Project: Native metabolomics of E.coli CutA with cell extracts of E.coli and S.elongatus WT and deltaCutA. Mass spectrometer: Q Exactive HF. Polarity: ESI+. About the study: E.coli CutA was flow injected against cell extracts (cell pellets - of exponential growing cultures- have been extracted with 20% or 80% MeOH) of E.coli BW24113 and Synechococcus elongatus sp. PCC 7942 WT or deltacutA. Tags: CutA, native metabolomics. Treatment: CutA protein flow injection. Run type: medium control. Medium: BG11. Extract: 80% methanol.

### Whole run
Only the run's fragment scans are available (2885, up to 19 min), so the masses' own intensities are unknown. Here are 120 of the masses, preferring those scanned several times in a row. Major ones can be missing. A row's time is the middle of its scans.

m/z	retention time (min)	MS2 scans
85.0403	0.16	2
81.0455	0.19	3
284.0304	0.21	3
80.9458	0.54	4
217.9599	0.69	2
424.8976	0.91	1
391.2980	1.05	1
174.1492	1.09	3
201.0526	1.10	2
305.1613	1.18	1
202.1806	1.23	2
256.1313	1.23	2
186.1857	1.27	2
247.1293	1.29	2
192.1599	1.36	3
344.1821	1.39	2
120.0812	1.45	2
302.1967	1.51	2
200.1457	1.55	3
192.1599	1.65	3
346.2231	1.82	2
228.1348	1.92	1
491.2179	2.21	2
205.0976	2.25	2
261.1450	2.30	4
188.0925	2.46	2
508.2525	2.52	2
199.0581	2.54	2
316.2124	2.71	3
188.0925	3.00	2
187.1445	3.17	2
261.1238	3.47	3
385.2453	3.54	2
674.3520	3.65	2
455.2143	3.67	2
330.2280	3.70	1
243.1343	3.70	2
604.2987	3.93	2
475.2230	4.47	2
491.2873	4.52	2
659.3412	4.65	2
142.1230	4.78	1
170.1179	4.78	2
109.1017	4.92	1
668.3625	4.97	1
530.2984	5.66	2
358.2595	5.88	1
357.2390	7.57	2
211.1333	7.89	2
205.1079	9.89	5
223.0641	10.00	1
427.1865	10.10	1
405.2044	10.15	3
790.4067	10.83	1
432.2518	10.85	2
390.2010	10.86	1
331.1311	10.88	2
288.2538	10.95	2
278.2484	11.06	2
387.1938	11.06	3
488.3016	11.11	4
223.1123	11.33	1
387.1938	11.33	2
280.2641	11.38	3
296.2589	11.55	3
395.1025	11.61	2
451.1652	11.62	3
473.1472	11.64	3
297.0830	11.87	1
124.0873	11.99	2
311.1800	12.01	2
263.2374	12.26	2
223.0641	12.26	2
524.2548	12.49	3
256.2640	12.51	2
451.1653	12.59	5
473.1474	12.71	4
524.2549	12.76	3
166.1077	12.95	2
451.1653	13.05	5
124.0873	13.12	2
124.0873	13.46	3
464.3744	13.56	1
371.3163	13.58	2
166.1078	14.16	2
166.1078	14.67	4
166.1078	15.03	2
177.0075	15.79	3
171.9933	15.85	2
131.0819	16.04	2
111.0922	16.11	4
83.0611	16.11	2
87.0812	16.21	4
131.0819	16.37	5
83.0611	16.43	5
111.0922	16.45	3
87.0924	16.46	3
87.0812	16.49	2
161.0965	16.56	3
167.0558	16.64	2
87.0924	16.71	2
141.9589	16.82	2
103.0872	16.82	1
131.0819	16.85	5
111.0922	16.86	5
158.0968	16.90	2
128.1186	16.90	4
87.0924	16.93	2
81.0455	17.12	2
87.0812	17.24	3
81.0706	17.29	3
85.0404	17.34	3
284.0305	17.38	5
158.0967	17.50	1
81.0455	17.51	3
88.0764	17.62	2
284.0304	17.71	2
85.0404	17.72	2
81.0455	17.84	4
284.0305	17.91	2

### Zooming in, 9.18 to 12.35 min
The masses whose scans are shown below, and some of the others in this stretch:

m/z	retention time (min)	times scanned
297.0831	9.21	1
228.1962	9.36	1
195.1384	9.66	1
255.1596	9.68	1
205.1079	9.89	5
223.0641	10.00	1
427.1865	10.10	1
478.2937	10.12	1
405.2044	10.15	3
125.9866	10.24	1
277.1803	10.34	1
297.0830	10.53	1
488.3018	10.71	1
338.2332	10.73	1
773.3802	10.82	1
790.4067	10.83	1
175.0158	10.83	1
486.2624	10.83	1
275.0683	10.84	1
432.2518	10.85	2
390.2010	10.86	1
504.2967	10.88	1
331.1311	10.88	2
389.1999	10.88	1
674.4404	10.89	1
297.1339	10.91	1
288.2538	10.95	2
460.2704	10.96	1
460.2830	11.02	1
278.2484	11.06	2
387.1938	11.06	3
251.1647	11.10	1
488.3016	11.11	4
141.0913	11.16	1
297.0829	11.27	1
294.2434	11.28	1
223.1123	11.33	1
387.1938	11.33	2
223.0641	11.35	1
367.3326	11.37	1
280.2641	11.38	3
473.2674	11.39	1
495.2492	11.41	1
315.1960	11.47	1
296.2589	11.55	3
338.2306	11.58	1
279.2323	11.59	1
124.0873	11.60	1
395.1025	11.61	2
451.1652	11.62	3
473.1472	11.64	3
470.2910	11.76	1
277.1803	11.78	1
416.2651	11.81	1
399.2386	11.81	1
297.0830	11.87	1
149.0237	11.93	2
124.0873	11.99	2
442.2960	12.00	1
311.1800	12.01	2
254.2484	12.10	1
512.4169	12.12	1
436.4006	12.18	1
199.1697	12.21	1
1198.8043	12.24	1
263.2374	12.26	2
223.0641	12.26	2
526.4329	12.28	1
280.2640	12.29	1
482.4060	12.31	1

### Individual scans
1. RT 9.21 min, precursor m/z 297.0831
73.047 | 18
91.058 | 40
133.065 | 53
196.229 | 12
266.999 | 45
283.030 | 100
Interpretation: Likely metal adduct ion. Confidence 0.52.

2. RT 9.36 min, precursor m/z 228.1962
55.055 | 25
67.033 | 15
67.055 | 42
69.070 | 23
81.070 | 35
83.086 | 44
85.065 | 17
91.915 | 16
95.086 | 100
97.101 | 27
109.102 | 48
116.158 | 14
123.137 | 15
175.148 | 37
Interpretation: Ion formula C13H26NO2+; adduct and structure open. Confidence 1.00.
Peak formulas, by exact mass: 175.148 = C13H19+ loss of 2 H2O + NH3; 109.102 = C8H13+; 97.101 = C7H13+; 95.086 = C7H11+; 85.065 = C5H9O+; 83.086 = C6H11+; 81.070 = C6H9+; 69.070 = C5H9+; 67.055 = C5H7+; 55.055 = C4H7+

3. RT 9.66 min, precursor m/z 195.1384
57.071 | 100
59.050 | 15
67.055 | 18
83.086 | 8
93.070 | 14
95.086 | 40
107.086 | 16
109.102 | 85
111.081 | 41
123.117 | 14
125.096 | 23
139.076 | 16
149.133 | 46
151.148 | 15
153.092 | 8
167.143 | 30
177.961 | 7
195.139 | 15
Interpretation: Ion formula C12H19O2+; adduct and structure open. Confidence 1.00.
Peak formulas, by exact mass: 195.139 = C12H19O2+ precursor; 167.143 = C11H19O+ loss of CO; 153.092 = C9H13O2+ loss of C3H6; 151.148 = C11H19+ loss of CO2; 149.133 = C11H17+ loss of CH2O2; 139.076 = C8H11O2+ loss of C4H8; 125.096 = C8H13O+ loss of C4H6O; 123.117 = C9H15+ loss of C3H4O2; 111.081 = C7H11O+ loss of C5H8O; 109.102 = C8H13+ loss of C4H6O2; 107.086 = C8H11+ loss of C4H8O2; 95.086 = C7H11+; 93.070 = C7H9+; 83.086 = C6H11+; 67.055 = C5H7+; 59.050 = C3H7O+; 57.071 = C4H9+

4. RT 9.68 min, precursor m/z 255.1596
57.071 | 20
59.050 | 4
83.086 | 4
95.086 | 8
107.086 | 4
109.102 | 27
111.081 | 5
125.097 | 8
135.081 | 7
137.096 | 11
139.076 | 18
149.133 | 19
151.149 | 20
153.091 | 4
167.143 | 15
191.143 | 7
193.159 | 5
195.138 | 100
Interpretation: Ion C14H23O4+, likely [M+H]+ of C14H22O4; structure open. Confidence 0.91.
Peak formulas, by exact mass: 195.138 = C12H19O2+ loss of C2H4O2; 193.159 = C13H21O+ loss of CH2O3; 191.143 = C13H19O+ loss of CH2O2 + H2O; 167.143 = C11H19O+ loss of C3H4O3; 153.091 = C9H13O2+; 151.149 = C11H19+; 149.133 = C11H17+; 139.076 = C8H11O2+; 137.096 = C9H13O+; 135.081 = C9H11O+; 125.097 = C8H13O+; 111.081 = C7H11O+; 109.102 = C8H13+; 107.086 = C8H11+; 95.086 = C7H11+; 83.086 = C6H11+; 57.071 = C4H9+

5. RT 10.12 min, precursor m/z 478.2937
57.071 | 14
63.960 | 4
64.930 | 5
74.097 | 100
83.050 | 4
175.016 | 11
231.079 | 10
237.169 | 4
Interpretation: Formula candidates: C23H45NO7P+, score 0.59. The first would be C23H44NO7P as [M+H]+. If C23H45NO7P+: assigned ions: 231.079 C10H16O4P+, 175.016 C6H8O4P+, 74.097 C4H12N+, 57.071 C4H9+. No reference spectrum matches.

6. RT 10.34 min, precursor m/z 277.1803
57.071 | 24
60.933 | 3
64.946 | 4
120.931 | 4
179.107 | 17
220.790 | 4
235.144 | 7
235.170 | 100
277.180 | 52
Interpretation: Tentatively (2,6-ditert-butyl-4-formylphenyl) acetate, CC(=O)Oc1c(C(C)(C)C)cc(C=O)cc1C(C)(C)C or a related isomer (C17H24O3, [M+H]+). Confidence 0.50.
Structure candidates for C17H24O3 [M+H]+, most likely first: (2,6-ditert-butyl-4-formylphenyl) acetate, CC(=O)Oc1c(C(C)(C)C)cc(C=O)cc1C(C)(C)C: 0.21; (2,4-ditert-butyl-6-formylphenyl) acetate, CC(=O)Oc1c(C=O)cc(C(C)(C)C)cc1C(C)(C)C: 0.05; (3,6-ditert-butyl-2-formylphenyl) acetate, CC(=O)Oc1c(C(C)(C)C)ccc(C(C)(C)C)c1C=O: 0.03; CC(=O)OC=C1C=C(C(C)(C)C)C(=O)C(C(C)(C)C)=C1: 0.03; something else: 0.68
Peak formulas, by exact mass: 277.180 = C17H25O3+ precursor; 235.170 = C15H23O2+ loss of C2H2O; 179.107 = C11H15O2+ loss of C6H10O; 57.071 = C4H9+

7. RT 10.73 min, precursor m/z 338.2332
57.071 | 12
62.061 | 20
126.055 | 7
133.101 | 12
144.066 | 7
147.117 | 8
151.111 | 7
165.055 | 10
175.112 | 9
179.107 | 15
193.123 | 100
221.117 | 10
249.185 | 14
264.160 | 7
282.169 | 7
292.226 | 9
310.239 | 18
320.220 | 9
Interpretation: Ion formula C19H32NO4+; adduct and structure open. Confidence 0.99.
Peak formulas, by exact mass: 310.239 = C18H32NO3+ loss of CO; 264.160 = C15H22NO3+ loss of C4H10O; 249.185 = C16H25O2+ loss of C3H7NO2; 193.123 = C12H17O2+; 179.107 = C11H15O2+; 175.112 = C12H15O+; 165.055 = C9H9O3+; 151.111 = C10H15O+; 147.117 = C11H15+; 144.066 = C6H10NO3+; 133.101 = C10H13+; 126.055 = C6H8NO2+; 62.061 = C2H8NO+; 57.071 = C4H9+

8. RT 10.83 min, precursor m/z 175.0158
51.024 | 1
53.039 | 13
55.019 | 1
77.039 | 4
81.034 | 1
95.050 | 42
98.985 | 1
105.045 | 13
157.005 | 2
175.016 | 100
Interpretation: Level 2: Phenylphosphoric acid | C6H7O4P | [M+H]+ | c1ccc(OP(=O)(O)O)cc1 Stereochemistry is not determined. Compound class: Organic acids and derivatives / Organic phosphoric acids and derivatives.
Peak formulas, by exact mass: 175.016 = C6H8O4P+ precursor; 157.005 = C6H6O3P+ loss of H2O; 95.050 = C6H7O+ (piece *Oc1ccccc1); 77.039 = C6H5+ phenyl; 53.039 = C4H5+

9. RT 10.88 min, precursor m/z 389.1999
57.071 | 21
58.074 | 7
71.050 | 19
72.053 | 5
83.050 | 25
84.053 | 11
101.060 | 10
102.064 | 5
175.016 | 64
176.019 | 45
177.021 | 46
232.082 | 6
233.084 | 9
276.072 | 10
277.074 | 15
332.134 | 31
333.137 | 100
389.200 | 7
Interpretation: Losses from the precursor: C4H8 to 333.137. Small ions: 101.060 C5H9O2+, 83.050 C5H7O+. Formula: undetermined. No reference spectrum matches.

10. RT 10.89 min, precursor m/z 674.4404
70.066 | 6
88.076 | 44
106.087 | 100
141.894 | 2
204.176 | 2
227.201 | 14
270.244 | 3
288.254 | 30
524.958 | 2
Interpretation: Formula candidates: C35H65NO9P+, score 0.69. The first would be C35H64NO9P as [M+H]+. If C35H65NO9P+: fragments: 288.254 C16H34NO3+, 227.201 C14H27O2+, 106.087 C4H12NO2+, 88.076 C4H10NO+, 70.066 C4H8N+. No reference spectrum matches.

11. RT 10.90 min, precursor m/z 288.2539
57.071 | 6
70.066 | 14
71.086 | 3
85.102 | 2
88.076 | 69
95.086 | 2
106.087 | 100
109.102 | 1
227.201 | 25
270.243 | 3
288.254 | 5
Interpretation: Putatively Lauryl diethanolamide (C16H33NO3, [M+H]+): CCCCCCCCCCCC(=O)N(CCO)CCO Chain, branch and double-bond positions are not determined. Compound class: Fatty Acyls.
Peak formulas, by exact mass: 288.254 = C16H34NO3+ precursor; 270.243 = C16H32NO2+ loss of H2O; 227.201 = C14H27O2+ loss of C2H7NO; 109.102 = C8H13+; 106.087 = C4H12NO2+; 95.086 = C7H11+; 88.076 = C4H10NO+; 85.102 = C6H13+; 71.086 = C5H11+; 70.066 = C4H8N+; 57.071 = C4H9+

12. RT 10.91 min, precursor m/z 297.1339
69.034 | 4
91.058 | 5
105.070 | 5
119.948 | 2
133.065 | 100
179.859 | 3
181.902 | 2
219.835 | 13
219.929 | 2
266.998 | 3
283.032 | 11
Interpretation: Ion C15H21O6+, likely [M+H]+ of C15H20O6; structure open. Confidence 0.92. Class: Benzene and substituted derivatives.
Peak formulas, by exact mass: 133.065 = C9H9O+; 105.070 = C8H9+

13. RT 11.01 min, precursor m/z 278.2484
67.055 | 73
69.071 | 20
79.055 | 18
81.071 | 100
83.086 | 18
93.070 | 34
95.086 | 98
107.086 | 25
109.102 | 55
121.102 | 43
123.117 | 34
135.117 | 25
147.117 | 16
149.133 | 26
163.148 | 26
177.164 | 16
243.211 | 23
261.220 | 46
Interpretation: Probably FA 18:3 amide, C18H31NO, as [M+H]+. Confidence 0.73.
Peak formulas, by exact mass: 243.211 = C18H27+ loss of H2O + NH3; 177.164 = C13H21+; 163.148 = C12H19+; 149.133 = C11H17+; 147.117 = C11H15+; 135.117 = C10H15+; 123.117 = C9H15+; 121.102 = C9H13+; 109.102 = C8H13+; 107.086 = C8H11+; 95.086 = C7H11+; 93.070 = C7H9+; 83.086 = C6H11+; 81.071 = C6H9+; 79.055 = C6H7+; 69.071 = C5H9+; 67.055 = C5H7+

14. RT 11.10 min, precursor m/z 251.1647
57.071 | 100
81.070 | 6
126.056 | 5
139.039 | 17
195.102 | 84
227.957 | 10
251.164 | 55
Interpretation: [M+H]+ of C15H22O3, probably 3,5-Di-Tert-Butyl-4-Hydroxybenzoic Acid, CC(C)(C)c1cc(C(=O)O)cc(C(C)(C)C)c1O. Confidence 0.70. Class: Benzene and substituted derivatives.
Structure candidates for C15H22O3 [M+H]+, most likely first: 3,5-Di-Tert-Butyl-4-Hydroxybenzoic Acid, CC(C)(C)c1cc(C(=O)O)cc(C(C)(C)C)c1O: 0.70; something else: 0.30
Peak formulas, by exact mass: 251.164 = C15H23O3+ precursor; 195.102 = C11H15O3+ (piece *c1cc(C(=O)O)cc(C(C)(C)C)c1O); 139.039 = C7H7O3+; 81.070 = C6H9+; 57.071 = C4H9+ (piece *C(C)(C)C)

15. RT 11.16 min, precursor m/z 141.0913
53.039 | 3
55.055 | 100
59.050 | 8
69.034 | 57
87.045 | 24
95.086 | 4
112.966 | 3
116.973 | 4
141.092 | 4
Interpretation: Ion formula C8H13O2+; adduct and structure open. Confidence 1.00.
Peak formulas, by exact mass: 141.092 = C8H13O2+ precursor; 95.086 = C7H11+ loss of CH2O2; 87.045 = C4H7O2+ loss of C4H6; 69.034 = C4H5O+ loss of C4H8O; 59.050 = C3H7O+ loss of C5H6O; 55.055 = C4H7+ loss of C4H6O2

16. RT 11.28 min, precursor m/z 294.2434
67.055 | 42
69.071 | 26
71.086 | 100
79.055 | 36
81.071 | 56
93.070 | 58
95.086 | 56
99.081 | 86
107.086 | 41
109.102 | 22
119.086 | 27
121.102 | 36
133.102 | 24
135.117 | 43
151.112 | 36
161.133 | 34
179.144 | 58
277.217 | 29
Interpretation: A weak lead: FA 18:3;O amide, C18H31NO2, [M+H]+. Confidence 0.51.
Peak formulas, by exact mass: 277.217 = C18H29O2+ loss of NH3; 179.144 = C12H19O+; 161.133 = C12H17+; 151.112 = C10H15O+; 135.117 = C10H15+; 133.102 = C10H13+; 121.102 = C9H13+; 119.086 = C9H11+; 109.102 = C8H13+; 107.086 = C8H11+; 99.081 = C6H11O+; 95.086 = C7H11+; 93.070 = C7H9+; 81.071 = C6H9+; 79.055 = C6H7+; 71.086 = C5H11+; 69.071 = C5H9+; 67.055 = C5H7+

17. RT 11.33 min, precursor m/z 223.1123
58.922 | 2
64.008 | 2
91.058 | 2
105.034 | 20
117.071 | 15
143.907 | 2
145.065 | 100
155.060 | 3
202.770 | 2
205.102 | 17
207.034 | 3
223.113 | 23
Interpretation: Ion C16H15O+, likely [M+H]+ of C16H14O; structure open. Confidence 0.95.
Structure candidates for C16H14O [M+H]+, most likely first: 4-phenyl-3,4-dihydro-2H-naphthalen-1-one, O=C1CCC(c2ccccc2)c2ccccc21: 0.09; Dypnone, CC(=CC(=O)c1ccccc1)c1ccccc1: 0.07; something else: 0.84
Peak formulas, by exact mass: 223.113 = C16H15O+ precursor; 205.102 = C16H13+ loss of H2O; 145.065 = C10H9O+ loss of C6H6; 117.071 = C9H9+; 105.034 = C7H5O+

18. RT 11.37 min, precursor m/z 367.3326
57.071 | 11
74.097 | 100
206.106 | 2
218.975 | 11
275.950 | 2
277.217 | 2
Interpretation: Ion formula C22H43N2O2+; adduct and structure open. Confidence 0.92.
Peak formulas, by exact mass: 74.097 = C4H12N+; 57.071 = C4H9+

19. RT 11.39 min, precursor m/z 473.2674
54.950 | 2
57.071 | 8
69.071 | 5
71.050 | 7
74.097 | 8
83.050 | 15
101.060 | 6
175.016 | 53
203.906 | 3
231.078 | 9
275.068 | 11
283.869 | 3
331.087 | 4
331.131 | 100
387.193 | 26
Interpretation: Small ions: 101.060 C5H9O2+, 83.050 C5H7O+, 74.097 C4H12N+, 71.050 C4H7O+, 57.071 C4H9+. Formula: undetermined. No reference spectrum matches.

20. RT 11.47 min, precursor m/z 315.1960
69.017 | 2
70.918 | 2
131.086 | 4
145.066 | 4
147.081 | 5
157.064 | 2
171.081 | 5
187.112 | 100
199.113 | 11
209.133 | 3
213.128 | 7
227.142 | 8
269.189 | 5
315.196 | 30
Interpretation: 1,4a-dimethyl-9-oxo-7-propan-2-yl-3,4,10,10a-tetrahydro-2H-phenanthrene-1-carboxylic acid, C20H26O3, [M+H]+, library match (level 2). SMILES CC(C)c1ccc2c(c1)C(=O)CC1C(C)(C(=O)O)CCCC21C. (Prenol lipids).
Peak formulas, by exact mass: 315.196 = C20H27O3+ precursor; 213.128 = C15H17O+; 209.133 = C16H17+; 199.113 = C14H15O+; 187.112 = C13H15O+; 171.081 = C12H11O+; 147.081 = C10H11O+; 145.066 = C10H9O+; 131.086 = C10H11+

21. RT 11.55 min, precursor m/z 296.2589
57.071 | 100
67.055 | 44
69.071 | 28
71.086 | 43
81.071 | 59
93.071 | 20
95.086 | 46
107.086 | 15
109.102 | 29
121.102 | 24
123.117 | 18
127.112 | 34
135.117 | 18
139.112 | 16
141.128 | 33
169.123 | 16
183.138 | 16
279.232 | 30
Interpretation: Ion formula C18H34NO2+; adduct and structure open. Confidence 1.00.
Peak formulas, by exact mass: 279.232 = C18H31O2+ loss of NH3; 183.138 = C11H19O2+; 169.123 = C10H17O2+; 141.128 = C9H17O+; 139.112 = C9H15O+; 135.117 = C10H15+; 127.112 = C8H15O+; 123.117 = C9H15+; 121.102 = C9H13+; 109.102 = C8H13+; 107.086 = C8H11+; 95.086 = C7H11+; 93.071 = C7H9+; 81.071 = C6H9+; 71.086 = C5H11+; 69.071 = C5H9+; 67.055 = C5H7+; 57.071 = C4H9+

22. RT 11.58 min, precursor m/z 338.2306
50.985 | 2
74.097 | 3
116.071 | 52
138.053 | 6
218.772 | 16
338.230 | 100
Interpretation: Ion C17H33NNaO4+, likely [M+Na]+ of C17H33NO4; structure open. Confidence 0.92. Class: Fatty Acyls. Another ion of the same compound would help confirm this.
Peak formulas, by exact mass: 338.230 = C17H33NNaO4+ precursor; 138.053 = C5H9NNaO2+; 116.071 = C5H10NO2+; 74.097 = C4H12N+; 50.985 = CNaO+

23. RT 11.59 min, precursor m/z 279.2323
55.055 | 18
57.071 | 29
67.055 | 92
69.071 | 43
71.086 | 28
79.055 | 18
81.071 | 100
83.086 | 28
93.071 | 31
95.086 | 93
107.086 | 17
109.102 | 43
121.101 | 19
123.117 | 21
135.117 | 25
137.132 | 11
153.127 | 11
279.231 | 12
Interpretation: Ion formula C18H31O2+; adduct and structure open. Confidence 1.00. Class: Fatty Acyls.
Peak formulas, by exact mass: 279.231 = C18H31O2+ precursor; 137.132 = C10H17+; 135.117 = C10H15+; 123.117 = C9H15+; 121.101 = C9H13+; 109.102 = C8H13+; 107.086 = C8H11+; 95.086 = C7H11+; 93.071 = C7H9+; 83.086 = C6H11+; 81.071 = C6H9+; 79.055 = C6H7+; 71.086 = C5H11+; 69.071 = C5H9+; 67.055 = C5H7+; 57.071 = C4H9+; 55.055 = C4H7+

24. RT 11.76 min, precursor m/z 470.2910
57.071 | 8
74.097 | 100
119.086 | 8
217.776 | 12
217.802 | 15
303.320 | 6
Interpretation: Small ions: 119.086 C9H11+, 57.071 C4H9+. Formula: undetermined. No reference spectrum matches.

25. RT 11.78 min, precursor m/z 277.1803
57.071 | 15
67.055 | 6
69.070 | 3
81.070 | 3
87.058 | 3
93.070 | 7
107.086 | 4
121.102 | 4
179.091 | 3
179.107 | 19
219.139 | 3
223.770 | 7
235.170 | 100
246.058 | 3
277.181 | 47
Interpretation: Ion formula C17H25O3+; adduct and structure open. Confidence 0.99.
Peak formulas, by exact mass: 277.181 = C17H25O3+ precursor; 235.170 = C15H23O2+ loss of C2H2O; 179.107 = C11H15O2+ loss of C6H10O; 93.070 = C7H9+; 67.055 = C5H7+; 57.071 = C4H9+

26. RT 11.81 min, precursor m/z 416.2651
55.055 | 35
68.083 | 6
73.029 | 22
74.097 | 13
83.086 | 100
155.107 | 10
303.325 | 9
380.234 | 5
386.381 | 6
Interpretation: Ion C21H38NO7+, likely [M+NH4]+ of C21H34O7; structure open. Confidence 0.78.
Peak formulas, by exact mass: 155.107 = C9H15O2+; 83.086 = C6H11+; 73.029 = C3H5O2+; 55.055 = C4H7+

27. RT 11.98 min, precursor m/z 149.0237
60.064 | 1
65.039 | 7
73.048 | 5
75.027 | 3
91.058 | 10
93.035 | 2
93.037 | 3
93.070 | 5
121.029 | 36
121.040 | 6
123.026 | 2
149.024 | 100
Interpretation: Ion formula C8H5O3+; adduct and structure open. Confidence 1.00.
Peak formulas, by exact mass: 149.024 = C8H5O3+ precursor; 121.029 = C7H5O2+ loss of CO; 93.035 = C6H5O+ loss of C2O2; 65.039 = C5H5+ loss of C3O3

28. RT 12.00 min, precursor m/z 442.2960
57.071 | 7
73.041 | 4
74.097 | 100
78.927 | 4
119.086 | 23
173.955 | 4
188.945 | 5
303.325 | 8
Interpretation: Formula candidates: C27H40NO4+, score 0.74. The first would be C27H39NO4 as [M+H]+. If C27H40NO4+: assigned ions: 119.086 C9H11+, 74.097 C4H12N+, 57.071 C4H9+. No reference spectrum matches.

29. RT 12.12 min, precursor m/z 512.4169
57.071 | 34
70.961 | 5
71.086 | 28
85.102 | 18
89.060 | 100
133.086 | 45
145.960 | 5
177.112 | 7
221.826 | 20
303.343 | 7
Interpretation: Ion C26H58NO8+, likely [M+NH4]+ of C26H54O8; structure open. Confidence 0.95. Class: Organooxygen compounds.
Structure candidates for C26H54O8 [M+NH4]+, most likely first: Dodecylheptaglycol, CCCCCCCCCCCCOCCOCCOCCOCCOCCOCCOCCO: 0.53; something else: 0.47
Peak formulas, by exact mass: 177.112 = C8H17O4+; 133.086 = C6H13O3+; 89.060 = C4H9O2+; 85.102 = C6H13+; 71.086 = C5H11+; 57.071 = C4H9+

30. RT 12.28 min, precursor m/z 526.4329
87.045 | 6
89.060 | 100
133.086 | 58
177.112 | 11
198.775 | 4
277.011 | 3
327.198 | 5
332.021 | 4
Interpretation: Ion C27H60NO8+, likely [M+NH4]+ of C27H56O8; structure open. Confidence 0.97. Class: Organooxygen compounds.
Structure candidates for C27H56O8 [M+NH4]+, most likely first: CCCCCCCCCCCCCOCCOCCOCCOCCOCCOCCOCCO: 0.19; CCCCCCCCCCCC(C)OCCOCCOCCOCCOCCOCCOCCO (in silico): 0.10; something else: 0.71
Peak formulas, by exact mass: 87.045 = C4H7O2+

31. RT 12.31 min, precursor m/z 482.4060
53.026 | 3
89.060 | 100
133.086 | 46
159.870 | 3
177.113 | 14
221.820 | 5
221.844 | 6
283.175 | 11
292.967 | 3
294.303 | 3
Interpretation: Ion C25H56NO7+, likely [M+NH4]+ of C25H52O7; structure open. Confidence 0.92. Class: Organooxygen compounds.
Structure candidates for C25H52O7 [M+NH4]+, most likely first: CCCCCCCCCCCCCOCCOCCOCCOCCOCCOCCO: 0.28; CCCCCCCCCCCC(C)OCCOCCOCCOCCOCCOCCO (in silico): 0.06; something else: 0.66

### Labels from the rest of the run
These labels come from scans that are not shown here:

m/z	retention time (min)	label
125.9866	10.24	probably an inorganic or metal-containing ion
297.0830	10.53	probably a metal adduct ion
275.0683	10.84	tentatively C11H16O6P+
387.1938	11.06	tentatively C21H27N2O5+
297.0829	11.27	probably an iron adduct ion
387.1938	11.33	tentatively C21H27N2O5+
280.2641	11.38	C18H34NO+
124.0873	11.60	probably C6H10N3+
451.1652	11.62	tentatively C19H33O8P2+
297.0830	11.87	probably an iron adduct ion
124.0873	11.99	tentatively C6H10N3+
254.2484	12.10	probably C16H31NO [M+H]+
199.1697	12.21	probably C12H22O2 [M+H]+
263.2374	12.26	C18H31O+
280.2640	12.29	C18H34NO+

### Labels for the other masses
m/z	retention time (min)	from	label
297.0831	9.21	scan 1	probably a metal adduct ion
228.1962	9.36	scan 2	C13H26NO2+
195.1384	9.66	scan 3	C12H19O2+
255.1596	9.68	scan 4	probably C14H22O4 [M+H]+
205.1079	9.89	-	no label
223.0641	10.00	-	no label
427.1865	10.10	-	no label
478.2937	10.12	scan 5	no label
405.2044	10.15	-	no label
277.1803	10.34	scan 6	tentatively (2,6-ditert-butyl-4-formylphenyl) acetate or an isomer, C17H24O3 [M+H]+, usually a lab contaminant
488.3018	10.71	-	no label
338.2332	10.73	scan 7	C19H32NO4+
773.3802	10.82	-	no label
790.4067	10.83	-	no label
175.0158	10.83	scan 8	putatively Phenylphosphoric acid, C6H7O4P [M+H]+
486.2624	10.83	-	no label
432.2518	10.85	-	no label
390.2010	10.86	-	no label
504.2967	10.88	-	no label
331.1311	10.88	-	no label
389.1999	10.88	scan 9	no label
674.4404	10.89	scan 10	no label
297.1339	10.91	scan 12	probably C15H20O6 [M+H]+
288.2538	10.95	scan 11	putatively Lauryl diethanolamide or an isomer, C16H33NO3 [M+H]+, usually a lab contaminant
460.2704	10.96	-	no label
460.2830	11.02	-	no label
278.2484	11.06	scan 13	likely FA 18:3 amide, C18H31NO [M+H]+
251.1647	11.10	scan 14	likely 3,5-Di-Tert-Butyl-4-Hydroxybenzoic Acid, C15H22O3 [M+H]+, usually a lab contaminant
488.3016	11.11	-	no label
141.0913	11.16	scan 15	C8H13O2+
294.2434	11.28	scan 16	tentatively FA 18:3;O amide, C18H31NO2 [M+H]+
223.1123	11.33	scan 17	probably C16H14O [M+H]+
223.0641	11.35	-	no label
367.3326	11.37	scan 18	C22H43N2O2+
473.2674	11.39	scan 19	no label
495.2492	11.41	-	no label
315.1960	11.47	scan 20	putatively 1,4a-dimethyl-9-oxo-7-propan-2-yl-3,4,10,10a-tetrahydro-2H-phenanthrene-1-carboxylic acid, C20H26O3 [M+H]+
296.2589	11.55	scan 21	C18H34NO2+
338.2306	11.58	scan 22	probably C17H33NO4 [M+Na]+
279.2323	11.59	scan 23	C18H31O2+
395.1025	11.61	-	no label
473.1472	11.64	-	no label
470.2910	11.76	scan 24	no label
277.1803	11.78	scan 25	C17H25O3+
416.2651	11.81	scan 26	probably C21H34O7 [M+NH4]+
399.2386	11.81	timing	probably [M+H]+ of the molecule that gives 416.2651 (C21H34O7)
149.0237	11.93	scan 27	C8H5O3+
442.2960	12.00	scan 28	no label
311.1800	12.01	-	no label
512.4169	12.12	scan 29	probably C26H54O8 [M+NH4]+
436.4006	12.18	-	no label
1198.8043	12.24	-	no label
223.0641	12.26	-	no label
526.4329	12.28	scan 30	probably C27H56O8 [M+NH4]+
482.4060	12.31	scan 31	probably C25H52O7 [M+NH4]+

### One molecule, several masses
- At 11.81 min, 2 masses probably come from one molecule, C21H34O7: 416.2651 [M+NH4]+ and 399.2386 [M+H]+.